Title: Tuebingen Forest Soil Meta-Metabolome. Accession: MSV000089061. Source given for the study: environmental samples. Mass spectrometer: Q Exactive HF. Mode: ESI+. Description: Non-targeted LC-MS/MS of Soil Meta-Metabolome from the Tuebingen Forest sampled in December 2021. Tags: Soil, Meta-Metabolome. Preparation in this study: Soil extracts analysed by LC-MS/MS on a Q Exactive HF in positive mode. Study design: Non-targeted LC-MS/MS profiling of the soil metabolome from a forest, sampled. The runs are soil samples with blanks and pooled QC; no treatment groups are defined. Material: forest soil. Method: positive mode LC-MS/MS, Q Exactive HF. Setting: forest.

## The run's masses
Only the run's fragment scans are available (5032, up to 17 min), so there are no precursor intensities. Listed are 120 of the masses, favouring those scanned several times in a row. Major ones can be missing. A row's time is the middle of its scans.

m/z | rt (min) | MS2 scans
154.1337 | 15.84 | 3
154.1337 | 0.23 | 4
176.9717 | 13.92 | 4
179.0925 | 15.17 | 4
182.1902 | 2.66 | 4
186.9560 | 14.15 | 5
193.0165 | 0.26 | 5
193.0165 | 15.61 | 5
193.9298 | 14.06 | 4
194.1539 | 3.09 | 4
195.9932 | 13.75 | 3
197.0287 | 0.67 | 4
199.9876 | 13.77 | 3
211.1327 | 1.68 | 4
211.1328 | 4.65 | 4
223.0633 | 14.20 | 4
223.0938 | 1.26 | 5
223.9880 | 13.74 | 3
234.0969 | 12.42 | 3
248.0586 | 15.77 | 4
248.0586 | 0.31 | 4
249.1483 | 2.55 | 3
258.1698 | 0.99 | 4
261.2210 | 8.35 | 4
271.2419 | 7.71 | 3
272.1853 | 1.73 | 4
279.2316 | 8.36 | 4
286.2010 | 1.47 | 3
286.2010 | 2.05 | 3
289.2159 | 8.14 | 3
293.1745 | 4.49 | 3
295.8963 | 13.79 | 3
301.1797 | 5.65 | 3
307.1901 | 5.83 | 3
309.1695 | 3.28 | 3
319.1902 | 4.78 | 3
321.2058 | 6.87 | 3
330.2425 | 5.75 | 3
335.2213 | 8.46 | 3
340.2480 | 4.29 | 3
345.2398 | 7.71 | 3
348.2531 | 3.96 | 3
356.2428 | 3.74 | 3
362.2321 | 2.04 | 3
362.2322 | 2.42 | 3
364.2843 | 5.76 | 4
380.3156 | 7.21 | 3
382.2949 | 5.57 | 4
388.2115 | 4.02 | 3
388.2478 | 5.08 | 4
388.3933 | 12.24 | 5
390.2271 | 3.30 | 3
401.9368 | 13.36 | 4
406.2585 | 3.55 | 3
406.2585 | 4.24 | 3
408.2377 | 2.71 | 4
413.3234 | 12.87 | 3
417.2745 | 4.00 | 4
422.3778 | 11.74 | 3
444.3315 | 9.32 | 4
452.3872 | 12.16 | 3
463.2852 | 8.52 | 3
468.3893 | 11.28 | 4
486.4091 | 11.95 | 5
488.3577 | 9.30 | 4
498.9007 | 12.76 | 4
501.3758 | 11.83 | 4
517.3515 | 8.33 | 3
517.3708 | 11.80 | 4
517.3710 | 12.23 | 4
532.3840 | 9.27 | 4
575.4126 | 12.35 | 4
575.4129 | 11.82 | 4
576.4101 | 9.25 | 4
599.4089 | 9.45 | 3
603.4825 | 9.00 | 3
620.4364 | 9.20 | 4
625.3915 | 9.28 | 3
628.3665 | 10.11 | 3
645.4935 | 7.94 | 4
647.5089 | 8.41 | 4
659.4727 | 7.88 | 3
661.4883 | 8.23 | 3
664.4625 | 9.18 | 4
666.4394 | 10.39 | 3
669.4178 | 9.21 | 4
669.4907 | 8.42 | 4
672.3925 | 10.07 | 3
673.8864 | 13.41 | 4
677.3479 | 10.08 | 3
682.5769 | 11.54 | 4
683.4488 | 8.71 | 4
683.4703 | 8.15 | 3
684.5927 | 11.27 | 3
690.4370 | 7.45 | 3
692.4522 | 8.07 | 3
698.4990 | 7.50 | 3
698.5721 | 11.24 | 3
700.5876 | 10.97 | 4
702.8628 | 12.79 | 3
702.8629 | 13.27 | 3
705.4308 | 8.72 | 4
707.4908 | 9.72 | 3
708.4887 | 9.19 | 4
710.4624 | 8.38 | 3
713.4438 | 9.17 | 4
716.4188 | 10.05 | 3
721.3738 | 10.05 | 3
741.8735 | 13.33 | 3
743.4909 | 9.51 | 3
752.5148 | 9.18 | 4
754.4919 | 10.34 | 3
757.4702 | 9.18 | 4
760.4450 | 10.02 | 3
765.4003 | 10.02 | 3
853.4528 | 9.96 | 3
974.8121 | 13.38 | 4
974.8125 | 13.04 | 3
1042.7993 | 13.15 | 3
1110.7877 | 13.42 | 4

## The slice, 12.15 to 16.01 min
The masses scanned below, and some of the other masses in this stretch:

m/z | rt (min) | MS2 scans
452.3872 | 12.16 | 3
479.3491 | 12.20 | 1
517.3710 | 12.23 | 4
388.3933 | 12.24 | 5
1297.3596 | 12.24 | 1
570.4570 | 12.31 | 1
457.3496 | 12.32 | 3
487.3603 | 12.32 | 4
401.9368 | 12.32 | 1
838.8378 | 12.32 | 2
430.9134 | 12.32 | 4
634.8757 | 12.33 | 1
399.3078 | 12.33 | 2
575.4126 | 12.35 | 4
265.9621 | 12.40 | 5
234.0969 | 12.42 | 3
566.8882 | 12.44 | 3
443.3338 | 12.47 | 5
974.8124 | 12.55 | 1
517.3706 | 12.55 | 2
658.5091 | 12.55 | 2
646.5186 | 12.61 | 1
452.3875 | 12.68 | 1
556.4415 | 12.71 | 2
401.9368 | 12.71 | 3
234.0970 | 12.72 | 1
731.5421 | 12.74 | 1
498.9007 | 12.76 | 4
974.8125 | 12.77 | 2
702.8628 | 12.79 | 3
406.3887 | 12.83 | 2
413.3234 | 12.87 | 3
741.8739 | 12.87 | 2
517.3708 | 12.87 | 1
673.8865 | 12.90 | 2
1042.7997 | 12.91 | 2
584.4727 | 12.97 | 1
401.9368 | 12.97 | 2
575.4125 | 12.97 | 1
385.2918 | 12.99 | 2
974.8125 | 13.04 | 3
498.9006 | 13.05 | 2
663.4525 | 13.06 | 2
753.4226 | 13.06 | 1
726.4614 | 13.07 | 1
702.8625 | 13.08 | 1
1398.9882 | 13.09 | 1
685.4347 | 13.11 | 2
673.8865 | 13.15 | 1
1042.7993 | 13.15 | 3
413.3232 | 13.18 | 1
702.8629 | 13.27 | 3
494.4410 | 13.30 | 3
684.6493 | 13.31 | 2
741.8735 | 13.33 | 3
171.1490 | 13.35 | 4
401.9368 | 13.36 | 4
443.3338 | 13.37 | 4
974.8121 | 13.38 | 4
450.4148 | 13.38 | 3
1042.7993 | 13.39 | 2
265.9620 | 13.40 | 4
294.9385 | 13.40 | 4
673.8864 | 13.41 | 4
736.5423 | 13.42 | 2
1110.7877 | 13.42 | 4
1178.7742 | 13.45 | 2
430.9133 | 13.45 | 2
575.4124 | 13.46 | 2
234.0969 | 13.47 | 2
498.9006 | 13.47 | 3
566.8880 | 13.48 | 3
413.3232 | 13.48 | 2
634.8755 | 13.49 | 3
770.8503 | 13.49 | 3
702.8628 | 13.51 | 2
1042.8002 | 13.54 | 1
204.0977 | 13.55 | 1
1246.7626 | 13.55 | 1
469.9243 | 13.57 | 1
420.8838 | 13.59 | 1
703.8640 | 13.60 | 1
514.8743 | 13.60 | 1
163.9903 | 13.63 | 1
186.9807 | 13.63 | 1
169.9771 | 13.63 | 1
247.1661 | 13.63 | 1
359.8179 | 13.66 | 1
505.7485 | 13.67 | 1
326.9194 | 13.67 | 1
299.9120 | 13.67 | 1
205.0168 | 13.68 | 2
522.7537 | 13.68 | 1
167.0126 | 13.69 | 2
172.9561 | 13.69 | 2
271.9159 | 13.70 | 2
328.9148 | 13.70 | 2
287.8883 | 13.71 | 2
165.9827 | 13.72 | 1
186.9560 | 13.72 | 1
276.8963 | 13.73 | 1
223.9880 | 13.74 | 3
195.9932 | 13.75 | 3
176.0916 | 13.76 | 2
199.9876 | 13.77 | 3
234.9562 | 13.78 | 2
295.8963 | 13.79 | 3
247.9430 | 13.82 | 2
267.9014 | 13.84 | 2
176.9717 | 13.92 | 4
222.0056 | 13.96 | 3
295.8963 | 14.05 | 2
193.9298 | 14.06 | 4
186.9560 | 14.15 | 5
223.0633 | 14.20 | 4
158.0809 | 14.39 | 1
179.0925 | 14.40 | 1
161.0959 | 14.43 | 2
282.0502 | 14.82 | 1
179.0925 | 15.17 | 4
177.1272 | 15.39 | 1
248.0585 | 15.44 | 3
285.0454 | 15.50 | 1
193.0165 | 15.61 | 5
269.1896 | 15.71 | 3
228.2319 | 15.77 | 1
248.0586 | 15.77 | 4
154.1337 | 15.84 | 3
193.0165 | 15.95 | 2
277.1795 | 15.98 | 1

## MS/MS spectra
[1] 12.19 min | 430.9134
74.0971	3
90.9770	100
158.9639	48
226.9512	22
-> Likely salt cluster ion. (p = 0.84)

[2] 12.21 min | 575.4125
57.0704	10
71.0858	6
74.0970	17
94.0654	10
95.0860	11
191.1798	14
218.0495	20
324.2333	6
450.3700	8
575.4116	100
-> Ion formula probably C29H60NaO9+. This ion alone may not settle the call. (p = 0.82).
Annotated peaks:
  575.4116 = C29H60NaO9+ precursor
  450.3700 = C28H50O4+•
  191.1798 = C14H23+
  95.0860 = C7H11+
  71.0858 = C5H11+
  57.0704 = C4H9+

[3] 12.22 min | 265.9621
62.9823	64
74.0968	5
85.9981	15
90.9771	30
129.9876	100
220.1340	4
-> Likely inorganic or metal-containing ion. (p = 0.80)

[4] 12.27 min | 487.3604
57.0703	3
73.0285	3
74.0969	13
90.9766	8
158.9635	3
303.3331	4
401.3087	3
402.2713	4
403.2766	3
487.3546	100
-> Small ions: 74.0969 C4H12N+, 73.0285 C3H5O2+, 57.0703 C4H9+.

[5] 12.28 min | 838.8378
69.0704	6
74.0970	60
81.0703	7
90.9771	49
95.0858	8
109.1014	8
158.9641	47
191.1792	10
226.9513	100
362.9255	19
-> Small ions: 109.1014 C8H13+, 95.0858 C7H11+, 81.0703 C6H9+, 74.0970 C4H12N+, 69.0704 C5H9+.

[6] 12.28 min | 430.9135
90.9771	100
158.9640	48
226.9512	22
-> Likely salt cluster ion. (p = 0.84)

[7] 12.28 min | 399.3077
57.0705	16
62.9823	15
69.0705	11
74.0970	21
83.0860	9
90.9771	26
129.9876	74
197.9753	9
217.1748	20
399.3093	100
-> Small ions: 83.0860 C6H11+, 74.0970 C4H12N+.

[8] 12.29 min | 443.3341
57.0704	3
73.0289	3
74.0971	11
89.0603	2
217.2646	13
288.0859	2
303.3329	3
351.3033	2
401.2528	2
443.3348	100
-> Ion formula probably C23H48NaO6+. A better scan would help confirm this.

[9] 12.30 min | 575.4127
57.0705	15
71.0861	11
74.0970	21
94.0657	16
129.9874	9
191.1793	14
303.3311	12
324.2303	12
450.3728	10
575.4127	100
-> Ion formula probably C29H60NaO9+. This ion alone may not settle the call. (p = 0.82).
Annotated peaks:
  575.4127 = C29H60NaO9+ precursor
  191.1793 = C14H23+
  71.0861 = C5H11+
  57.0705 = C4H9+

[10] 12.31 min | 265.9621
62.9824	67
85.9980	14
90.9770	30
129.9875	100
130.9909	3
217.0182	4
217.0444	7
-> Likely inorganic or metal-containing ion. (p = 0.80)

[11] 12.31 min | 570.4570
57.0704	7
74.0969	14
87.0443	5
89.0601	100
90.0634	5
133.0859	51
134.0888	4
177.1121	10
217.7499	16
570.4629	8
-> Ion formula probably C29H64NO9+. (p = 0.83).
Ranked candidates for C29H60O9 [M+NH4]+:
  CCCCCCCCCCCCCOCCOCCOCCOCCOCCOCCOCCOCCO, p=19%
  none of these, p=81%
Annotated peaks:
  570.4629 = C29H64NO9+ precursor
  177.1121 = C8H17O4+
  89.0601 = C4H9O2+
  87.0443 = C4H7O2+
  57.0704 = C4H9+

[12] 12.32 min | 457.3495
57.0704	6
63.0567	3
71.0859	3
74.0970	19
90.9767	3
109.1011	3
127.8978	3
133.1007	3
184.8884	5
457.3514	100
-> Small ions: 109.1011 C8H13+, 71.0859 C5H11+, 57.0704 C4H9+.

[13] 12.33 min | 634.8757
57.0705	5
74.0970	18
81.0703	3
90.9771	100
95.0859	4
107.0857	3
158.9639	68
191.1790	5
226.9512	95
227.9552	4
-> Likely salt cluster ion. A better scan would help confirm this. (p = 0.78)

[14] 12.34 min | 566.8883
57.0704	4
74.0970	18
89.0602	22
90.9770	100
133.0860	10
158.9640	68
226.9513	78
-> Likely salt cluster ion. (p = 0.80)

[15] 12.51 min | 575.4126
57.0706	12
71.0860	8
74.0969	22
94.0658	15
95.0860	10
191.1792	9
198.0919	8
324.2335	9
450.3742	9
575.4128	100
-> Ion formula probably C29H60NaO9+. This ion alone may not settle the call.

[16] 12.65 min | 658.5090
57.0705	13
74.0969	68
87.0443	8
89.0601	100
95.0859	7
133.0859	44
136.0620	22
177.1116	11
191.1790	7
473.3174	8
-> Ion formula probably C33H72NO11+. The call may need more than this one scan. (p = 0.76).
Annotated peaks:
  191.1790 = C14H23+
  177.1116 = C8H17O4+
  95.0859 = C7H11+
  89.0601 = C4H9O2+
  87.0443 = C4H7O2+
  57.0705 = C4H9+

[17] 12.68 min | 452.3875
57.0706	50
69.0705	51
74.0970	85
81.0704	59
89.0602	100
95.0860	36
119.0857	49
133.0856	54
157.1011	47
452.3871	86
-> Small ions: 119.0857 C9H11+, 95.0860 C7H11+, 89.0602 C4H9O2+, 81.0704 C6H9+, 74.0970 C4H12N+. Commonly read as 89.0602 (polyethylene glycol unit), though other structures fit.

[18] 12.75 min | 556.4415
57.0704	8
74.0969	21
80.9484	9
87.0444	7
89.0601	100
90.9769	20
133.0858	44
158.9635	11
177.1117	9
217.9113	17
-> Ion formula probably C28H62NO9+. (p = 0.85).
Annotated peaks:
  177.1117 = C8H17O4+
  89.0601 = C4H9O2+
  87.0444 = C4H7O2+
  57.0704 = C4H9+

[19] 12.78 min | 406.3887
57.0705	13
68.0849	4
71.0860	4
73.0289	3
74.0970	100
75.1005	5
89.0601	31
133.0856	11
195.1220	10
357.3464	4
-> Ion formula probably C23H52NO4+. (p = 0.78).
Annotated peaks:
  71.0860 = C5H11+
  57.0705 = C4H9+

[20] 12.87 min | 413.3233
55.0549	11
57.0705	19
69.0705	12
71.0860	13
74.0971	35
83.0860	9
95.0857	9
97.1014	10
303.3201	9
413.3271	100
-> Small ions: 97.1014 C7H13+, 95.0857 C7H11+, 83.0860 C6H11+, 71.0860 C5H11+.

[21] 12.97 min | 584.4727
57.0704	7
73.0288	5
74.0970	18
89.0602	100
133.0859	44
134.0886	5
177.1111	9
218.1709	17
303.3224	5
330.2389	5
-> Tentatively CCCCCCCCCCCCCCOCCOCCOCCOCCOCCOCCOCCOCCO or a related isomer (C30H62O9, [M+NH4]+). (p = 0.65). Likely class: Organooxygen compounds.
Annotated peaks:
  89.0602 = C4H9O2+
  73.0288 = C3H5O2+
  57.0704 = C4H9+

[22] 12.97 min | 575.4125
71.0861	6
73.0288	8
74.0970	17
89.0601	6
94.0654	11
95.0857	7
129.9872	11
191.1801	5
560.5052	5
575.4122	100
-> Ion formula probably C29H60NaO9+. This ion alone may not settle the call.

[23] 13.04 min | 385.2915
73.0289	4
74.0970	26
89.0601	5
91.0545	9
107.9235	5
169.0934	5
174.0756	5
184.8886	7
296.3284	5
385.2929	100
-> Small ions: 91.0545 C7H7+, 89.0601 C4H9O2+, 74.0970 C4H12N+, 73.0289 C3H5O2+. Commonly read as 91.0545 (benzyl or tropylium), 89.0601 (polyethylene glycol unit), though other structures fit.

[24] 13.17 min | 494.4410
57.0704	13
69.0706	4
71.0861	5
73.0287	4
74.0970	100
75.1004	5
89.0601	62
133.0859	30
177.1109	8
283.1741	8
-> Ion formula probably C27H60NO6+. (p = 0.81).
Annotated peaks:
  71.0861 = C5H11+
  57.0704 = C4H9+

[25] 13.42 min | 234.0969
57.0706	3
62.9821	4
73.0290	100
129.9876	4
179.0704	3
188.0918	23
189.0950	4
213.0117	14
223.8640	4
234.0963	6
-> Tentative formulas, best first: C9H16NO6+ 0.87. If right, neutral C9H15NO6, [M+H]+. Assuming C9H16NO6+: assigned ions: 188.0918 C8H14NO4+, 73.0290 C3H5O2+. Losses from the precursor: CH2O2 to 188.0918.

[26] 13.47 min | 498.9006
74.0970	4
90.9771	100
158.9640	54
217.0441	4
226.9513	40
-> Likely salt cluster ion. (p = 0.96)

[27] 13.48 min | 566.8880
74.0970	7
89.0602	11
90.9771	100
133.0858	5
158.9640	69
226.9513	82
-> Likely salt cluster ion. (p = 0.80)

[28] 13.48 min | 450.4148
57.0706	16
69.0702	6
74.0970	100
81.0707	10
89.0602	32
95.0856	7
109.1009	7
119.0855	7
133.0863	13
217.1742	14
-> Ion formula probably C25H56NO5+. (p = 0.66).
Annotated peaks:
  119.0855 = C9H11+
  109.1009 = C8H13+
  95.0856 = C7H11+
  81.0707 = C6H9+
  69.0702 = C5H9+
  57.0706 = C4H9+

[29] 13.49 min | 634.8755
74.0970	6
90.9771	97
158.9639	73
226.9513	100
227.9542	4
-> Likely salt cluster ion. (p = 0.80)

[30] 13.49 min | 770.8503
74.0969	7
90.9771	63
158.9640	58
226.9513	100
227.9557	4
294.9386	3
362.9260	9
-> Likely salt cluster ion. A better scan would help confirm this. (p = 0.87)

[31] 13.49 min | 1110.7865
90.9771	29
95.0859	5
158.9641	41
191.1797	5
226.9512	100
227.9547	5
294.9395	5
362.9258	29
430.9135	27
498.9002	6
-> Likely salt cluster ion. (p = 0.89)

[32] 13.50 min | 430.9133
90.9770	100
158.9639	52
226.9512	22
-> Likely salt cluster ion. (p = 0.84)

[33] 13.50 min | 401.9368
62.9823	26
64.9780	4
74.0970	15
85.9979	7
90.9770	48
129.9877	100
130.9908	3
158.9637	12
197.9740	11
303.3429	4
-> Likely inorganic or metal-containing ion. (p = 0.80)

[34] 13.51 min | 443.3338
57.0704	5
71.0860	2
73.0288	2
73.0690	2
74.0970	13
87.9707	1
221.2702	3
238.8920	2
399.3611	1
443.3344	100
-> Composition C23H48NaO6+; not identified further. This ion alone may not settle the call.

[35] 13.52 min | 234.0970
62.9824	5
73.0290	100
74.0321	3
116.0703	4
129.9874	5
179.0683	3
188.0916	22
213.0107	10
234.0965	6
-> Tentative formulas, best first: C9H16NO6+ 0.93. If right, neutral C9H15NO6, [M+H]+. Assuming C9H16NO6+: fragment formulas: 188.0916 C8H14NO4+, 73.0290 C3H5O2+. Losses from the precursor: CH2O2 to 188.0916.

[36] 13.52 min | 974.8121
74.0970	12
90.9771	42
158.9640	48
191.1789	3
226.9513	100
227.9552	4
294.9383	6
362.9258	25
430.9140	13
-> Likely salt cluster ion. (p = 0.88)

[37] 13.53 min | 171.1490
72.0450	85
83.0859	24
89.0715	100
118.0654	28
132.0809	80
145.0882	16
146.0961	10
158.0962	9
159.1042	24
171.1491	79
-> Ion C9H19N2O+, likely [M+H]+ of C9H18N2O; structure open. (p = 0.81).
Ranked candidates for C9H18N2O [M+H]+:
  3-Cyclohexyl-1,1-dimethylurea, CN(C)C(=O)NC1CCCCC1, p=16%
  none of these, p=84%
Annotated peaks:
  171.1491 = C9H19N2O+ precursor
  89.0715 = C3H9N2O+ loss of C6H10
  83.0859 = C6H11+ loss of C3H8N2O
  72.0450 = C3H6NO+ loss of C6H13N

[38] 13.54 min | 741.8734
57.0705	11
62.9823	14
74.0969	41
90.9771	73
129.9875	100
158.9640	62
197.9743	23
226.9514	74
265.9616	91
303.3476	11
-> Small ions: 74.0969 C4H12N+.

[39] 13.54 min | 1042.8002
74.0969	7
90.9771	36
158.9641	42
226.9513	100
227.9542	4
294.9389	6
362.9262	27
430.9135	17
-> Likely salt cluster ion. (p = 0.90)

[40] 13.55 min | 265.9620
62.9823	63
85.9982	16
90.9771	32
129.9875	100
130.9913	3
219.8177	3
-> Likely inorganic or metal-containing ion. (p = 0.80)

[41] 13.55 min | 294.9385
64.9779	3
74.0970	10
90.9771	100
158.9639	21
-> Likely salt cluster ion. (p = 0.80)

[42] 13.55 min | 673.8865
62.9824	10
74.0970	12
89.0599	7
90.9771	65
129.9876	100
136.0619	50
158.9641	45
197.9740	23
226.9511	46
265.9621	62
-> Likely inorganic or metal-containing ion. (p = 0.80)

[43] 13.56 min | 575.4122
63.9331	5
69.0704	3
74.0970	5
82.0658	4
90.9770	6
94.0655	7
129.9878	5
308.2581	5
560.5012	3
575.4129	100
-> Ion formula probably C29H60NaO9+. This ion alone may not settle the call.

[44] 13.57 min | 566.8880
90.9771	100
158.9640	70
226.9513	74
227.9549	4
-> Likely salt cluster ion. (p = 0.80)

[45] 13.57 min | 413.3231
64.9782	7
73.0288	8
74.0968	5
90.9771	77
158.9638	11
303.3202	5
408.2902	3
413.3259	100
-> Small ions: 74.0968 C4H12N+, 73.0288 C3H5O2+.

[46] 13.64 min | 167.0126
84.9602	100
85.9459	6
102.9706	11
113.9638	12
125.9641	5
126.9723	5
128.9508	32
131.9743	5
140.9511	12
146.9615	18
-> Likely inorganic or metal-containing ion. (p = 0.65)

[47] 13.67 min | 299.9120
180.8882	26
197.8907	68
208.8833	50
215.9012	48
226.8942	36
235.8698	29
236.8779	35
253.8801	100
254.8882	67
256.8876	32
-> Likely inorganic or metal-containing ion. (p = 0.80)

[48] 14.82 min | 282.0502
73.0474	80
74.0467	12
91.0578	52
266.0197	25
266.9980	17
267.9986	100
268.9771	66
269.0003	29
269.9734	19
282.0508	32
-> Unassigned.

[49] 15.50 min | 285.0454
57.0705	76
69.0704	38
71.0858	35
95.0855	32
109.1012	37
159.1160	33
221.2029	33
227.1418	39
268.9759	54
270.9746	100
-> Small ions: 71.0858 C5H11+, 69.0704 C5H9+.

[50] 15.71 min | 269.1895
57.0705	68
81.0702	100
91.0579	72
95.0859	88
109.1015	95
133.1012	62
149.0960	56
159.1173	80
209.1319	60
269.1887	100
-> Tentative formulas, best first: C19H25O+ 0.60. Assuming C19H25O+: fragments: 209.1319 C16H17+, 109.1015 C8H13+, 95.0859 C7H11+, 81.0702 C6H9+, 57.0705 C4H9+.

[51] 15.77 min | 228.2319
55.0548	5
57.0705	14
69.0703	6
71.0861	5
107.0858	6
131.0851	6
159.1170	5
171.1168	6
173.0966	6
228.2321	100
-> Ion formula probably C14H30NO+. (p = 0.79).
Ranked candidates for C14H29NO [M+H]+:
  Tetradecanamide, CCCCCCCCCCCCCC(N)=O, p=22%
  NN-Dimethyllauramide, CCCCCCCCCCCC(=O)N(C)C, p=5%
  none of these, p=73%
Annotated peaks:
  228.2321 = C14H30NO+ precursor
  107.0858 = C8H11+
  71.0861 = C5H11+
  69.0703 = C5H9+
  57.0705 = C4H9+
  55.0548 = C4H7+

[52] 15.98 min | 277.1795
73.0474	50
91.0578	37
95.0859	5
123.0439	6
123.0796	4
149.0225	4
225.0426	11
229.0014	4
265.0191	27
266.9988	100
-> Likely siloxane background ion. (p = 0.95)

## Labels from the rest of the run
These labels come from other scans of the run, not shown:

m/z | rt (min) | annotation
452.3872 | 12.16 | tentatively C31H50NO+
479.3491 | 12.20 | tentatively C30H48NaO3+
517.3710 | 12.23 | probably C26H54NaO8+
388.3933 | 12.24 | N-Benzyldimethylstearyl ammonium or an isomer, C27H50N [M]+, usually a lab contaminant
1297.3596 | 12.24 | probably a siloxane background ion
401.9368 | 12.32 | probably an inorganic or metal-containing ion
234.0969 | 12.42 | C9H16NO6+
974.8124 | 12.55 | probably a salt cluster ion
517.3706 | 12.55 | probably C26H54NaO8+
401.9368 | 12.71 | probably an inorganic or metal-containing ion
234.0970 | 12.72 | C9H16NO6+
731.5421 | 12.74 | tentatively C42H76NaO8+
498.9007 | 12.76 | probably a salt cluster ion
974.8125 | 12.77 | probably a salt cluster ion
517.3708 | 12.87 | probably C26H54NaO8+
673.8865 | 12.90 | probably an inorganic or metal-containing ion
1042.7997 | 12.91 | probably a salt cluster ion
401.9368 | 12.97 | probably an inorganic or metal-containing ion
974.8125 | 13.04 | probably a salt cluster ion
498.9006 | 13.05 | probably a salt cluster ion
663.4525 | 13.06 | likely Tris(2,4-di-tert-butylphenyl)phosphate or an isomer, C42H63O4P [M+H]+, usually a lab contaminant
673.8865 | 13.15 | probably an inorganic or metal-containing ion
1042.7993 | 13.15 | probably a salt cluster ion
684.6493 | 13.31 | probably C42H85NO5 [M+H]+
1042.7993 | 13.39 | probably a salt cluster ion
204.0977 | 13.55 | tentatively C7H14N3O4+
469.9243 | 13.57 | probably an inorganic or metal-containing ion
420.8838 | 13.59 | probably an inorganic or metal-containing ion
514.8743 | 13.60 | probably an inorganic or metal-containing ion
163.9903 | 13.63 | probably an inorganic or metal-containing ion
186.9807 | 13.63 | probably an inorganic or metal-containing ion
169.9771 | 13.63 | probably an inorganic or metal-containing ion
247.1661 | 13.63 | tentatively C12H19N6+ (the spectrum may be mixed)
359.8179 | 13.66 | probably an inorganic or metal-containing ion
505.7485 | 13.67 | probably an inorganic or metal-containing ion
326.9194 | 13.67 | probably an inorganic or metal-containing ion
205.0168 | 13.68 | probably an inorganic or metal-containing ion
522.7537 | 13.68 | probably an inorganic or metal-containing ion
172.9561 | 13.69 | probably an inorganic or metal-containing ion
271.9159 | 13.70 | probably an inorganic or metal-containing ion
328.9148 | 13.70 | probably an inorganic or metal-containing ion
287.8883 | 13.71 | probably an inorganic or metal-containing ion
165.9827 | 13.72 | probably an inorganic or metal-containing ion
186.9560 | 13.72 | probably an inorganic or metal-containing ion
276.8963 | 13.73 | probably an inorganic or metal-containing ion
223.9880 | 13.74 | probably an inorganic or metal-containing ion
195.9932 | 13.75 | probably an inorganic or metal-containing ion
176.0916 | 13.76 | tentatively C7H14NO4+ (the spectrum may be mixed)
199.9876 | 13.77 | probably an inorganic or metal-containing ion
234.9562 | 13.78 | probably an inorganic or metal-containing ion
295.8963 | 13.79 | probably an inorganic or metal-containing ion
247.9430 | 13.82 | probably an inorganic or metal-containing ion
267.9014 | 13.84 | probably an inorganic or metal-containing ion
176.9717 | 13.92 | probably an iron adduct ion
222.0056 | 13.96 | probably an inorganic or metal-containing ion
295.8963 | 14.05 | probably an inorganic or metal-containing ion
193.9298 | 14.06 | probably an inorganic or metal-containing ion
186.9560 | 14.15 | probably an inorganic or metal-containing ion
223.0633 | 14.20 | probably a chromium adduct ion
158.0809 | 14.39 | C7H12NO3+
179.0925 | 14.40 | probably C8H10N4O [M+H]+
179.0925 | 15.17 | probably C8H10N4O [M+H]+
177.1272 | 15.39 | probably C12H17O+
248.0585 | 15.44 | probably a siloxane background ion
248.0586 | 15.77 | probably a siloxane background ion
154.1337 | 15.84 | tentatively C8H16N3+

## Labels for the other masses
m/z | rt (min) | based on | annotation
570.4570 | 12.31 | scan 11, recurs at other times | tentatively C29H64NO9+ (perhaps background, or a peak's tail)
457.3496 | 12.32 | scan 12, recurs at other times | unknown (perhaps background, or a peak's tail)
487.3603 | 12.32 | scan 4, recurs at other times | unknown (perhaps background, or a peak's tail)
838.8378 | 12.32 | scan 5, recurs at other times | unknown (perhaps background, or a peak's tail)
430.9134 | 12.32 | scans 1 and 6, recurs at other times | probably a salt cluster ion (perhaps background, or a peak's tail)
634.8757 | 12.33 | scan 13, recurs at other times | probably a salt cluster ion (perhaps background, or a peak's tail)
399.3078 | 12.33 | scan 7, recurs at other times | unknown (perhaps background, or a peak's tail)
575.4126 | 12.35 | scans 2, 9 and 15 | tentatively C29H60NaO9+
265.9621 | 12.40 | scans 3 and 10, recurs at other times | probably an inorganic or metal-containing ion (perhaps background, or a peak's tail)
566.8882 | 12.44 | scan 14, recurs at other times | probably a salt cluster ion (perhaps background, or a peak's tail)
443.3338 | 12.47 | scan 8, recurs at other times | tentatively C23H48NaO6+ (perhaps background, or a peak's tail)
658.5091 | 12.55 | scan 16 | tentatively C33H72NO11+
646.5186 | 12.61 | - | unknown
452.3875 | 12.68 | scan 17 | unknown
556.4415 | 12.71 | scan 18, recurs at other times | tentatively C28H62NO9+ (perhaps background, or a peak's tail)
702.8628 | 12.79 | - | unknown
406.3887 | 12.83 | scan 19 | tentatively C23H52NO4+
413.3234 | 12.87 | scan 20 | unknown
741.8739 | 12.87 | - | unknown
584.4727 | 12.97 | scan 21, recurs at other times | tentatively CCCCCCCCCCCCCCOCCOCCOCCOCCOCCOCCOCCOCCO or an isomer, C30H62O9 [M+NH4]+, usually a lab contaminant (perhaps background, or a peak's tail)
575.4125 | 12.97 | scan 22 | tentatively C29H60NaO9+
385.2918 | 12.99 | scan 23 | unknown
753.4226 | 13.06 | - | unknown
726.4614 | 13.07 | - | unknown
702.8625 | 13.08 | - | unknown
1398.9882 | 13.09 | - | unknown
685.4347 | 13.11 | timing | probably [M+Na]+ of the molecule that gives 663.4525 (likely Tris(2,4-di-tert-butylphenyl)phosphate or an isomer), usually a lab contaminant
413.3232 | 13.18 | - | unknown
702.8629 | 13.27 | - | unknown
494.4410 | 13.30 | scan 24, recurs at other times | tentatively C27H60NO6+ (perhaps background, or a peak's tail)
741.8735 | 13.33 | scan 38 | unknown
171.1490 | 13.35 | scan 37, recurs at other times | probably C9H18N2O [M+H]+ (perhaps background, or a peak's tail)
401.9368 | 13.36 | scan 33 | probably an inorganic or metal-containing ion
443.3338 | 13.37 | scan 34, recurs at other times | probably C23H48NaO6+ (perhaps background, or a peak's tail)
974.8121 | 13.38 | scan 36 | probably a salt cluster ion
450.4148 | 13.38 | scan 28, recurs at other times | tentatively C25H56NO5+ (perhaps background, or a peak's tail)
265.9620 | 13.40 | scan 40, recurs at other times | probably an inorganic or metal-containing ion (perhaps background, or a peak's tail)
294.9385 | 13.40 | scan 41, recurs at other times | probably a salt cluster ion (perhaps background, or a peak's tail)
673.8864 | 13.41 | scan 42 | probably an inorganic or metal-containing ion
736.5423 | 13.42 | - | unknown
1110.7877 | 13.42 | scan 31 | probably a salt cluster ion
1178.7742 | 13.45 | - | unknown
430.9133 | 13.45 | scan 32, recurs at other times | probably a salt cluster ion (perhaps background, or a peak's tail)
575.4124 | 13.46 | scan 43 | tentatively C29H60NaO9+
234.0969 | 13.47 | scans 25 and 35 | unknown
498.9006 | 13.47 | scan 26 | probably a salt cluster ion
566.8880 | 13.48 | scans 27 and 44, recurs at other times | probably a salt cluster ion (perhaps background, or a peak's tail)
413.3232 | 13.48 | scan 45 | unknown
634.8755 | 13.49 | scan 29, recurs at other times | probably a salt cluster ion (perhaps background, or a peak's tail)
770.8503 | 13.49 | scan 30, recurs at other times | probably a salt cluster ion (perhaps background, or a peak's tail)
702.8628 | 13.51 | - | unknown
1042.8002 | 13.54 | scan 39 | probably a salt cluster ion
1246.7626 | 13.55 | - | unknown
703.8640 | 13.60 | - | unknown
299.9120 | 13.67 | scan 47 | probably an inorganic or metal-containing ion
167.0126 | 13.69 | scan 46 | probably an inorganic or metal-containing ion
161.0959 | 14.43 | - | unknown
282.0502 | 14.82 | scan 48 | unknown
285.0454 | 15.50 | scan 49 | unknown
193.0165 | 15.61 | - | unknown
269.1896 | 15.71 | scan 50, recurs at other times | unknown (perhaps background, or a peak's tail)
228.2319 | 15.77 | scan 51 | tentatively C14H30NO+
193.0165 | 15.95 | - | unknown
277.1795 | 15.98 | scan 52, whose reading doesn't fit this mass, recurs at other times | unknown (perhaps background, or a peak's tail)

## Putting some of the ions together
- At 13.06 min, 2 masses probably come from one molecule, likely Tris(2,4-di-tert-butylphenyl)phosphate or an isomer (C42H63O4P), usually a lab contaminant: 663.4525 [M+H]+ and 685.4347 [M+Na]+.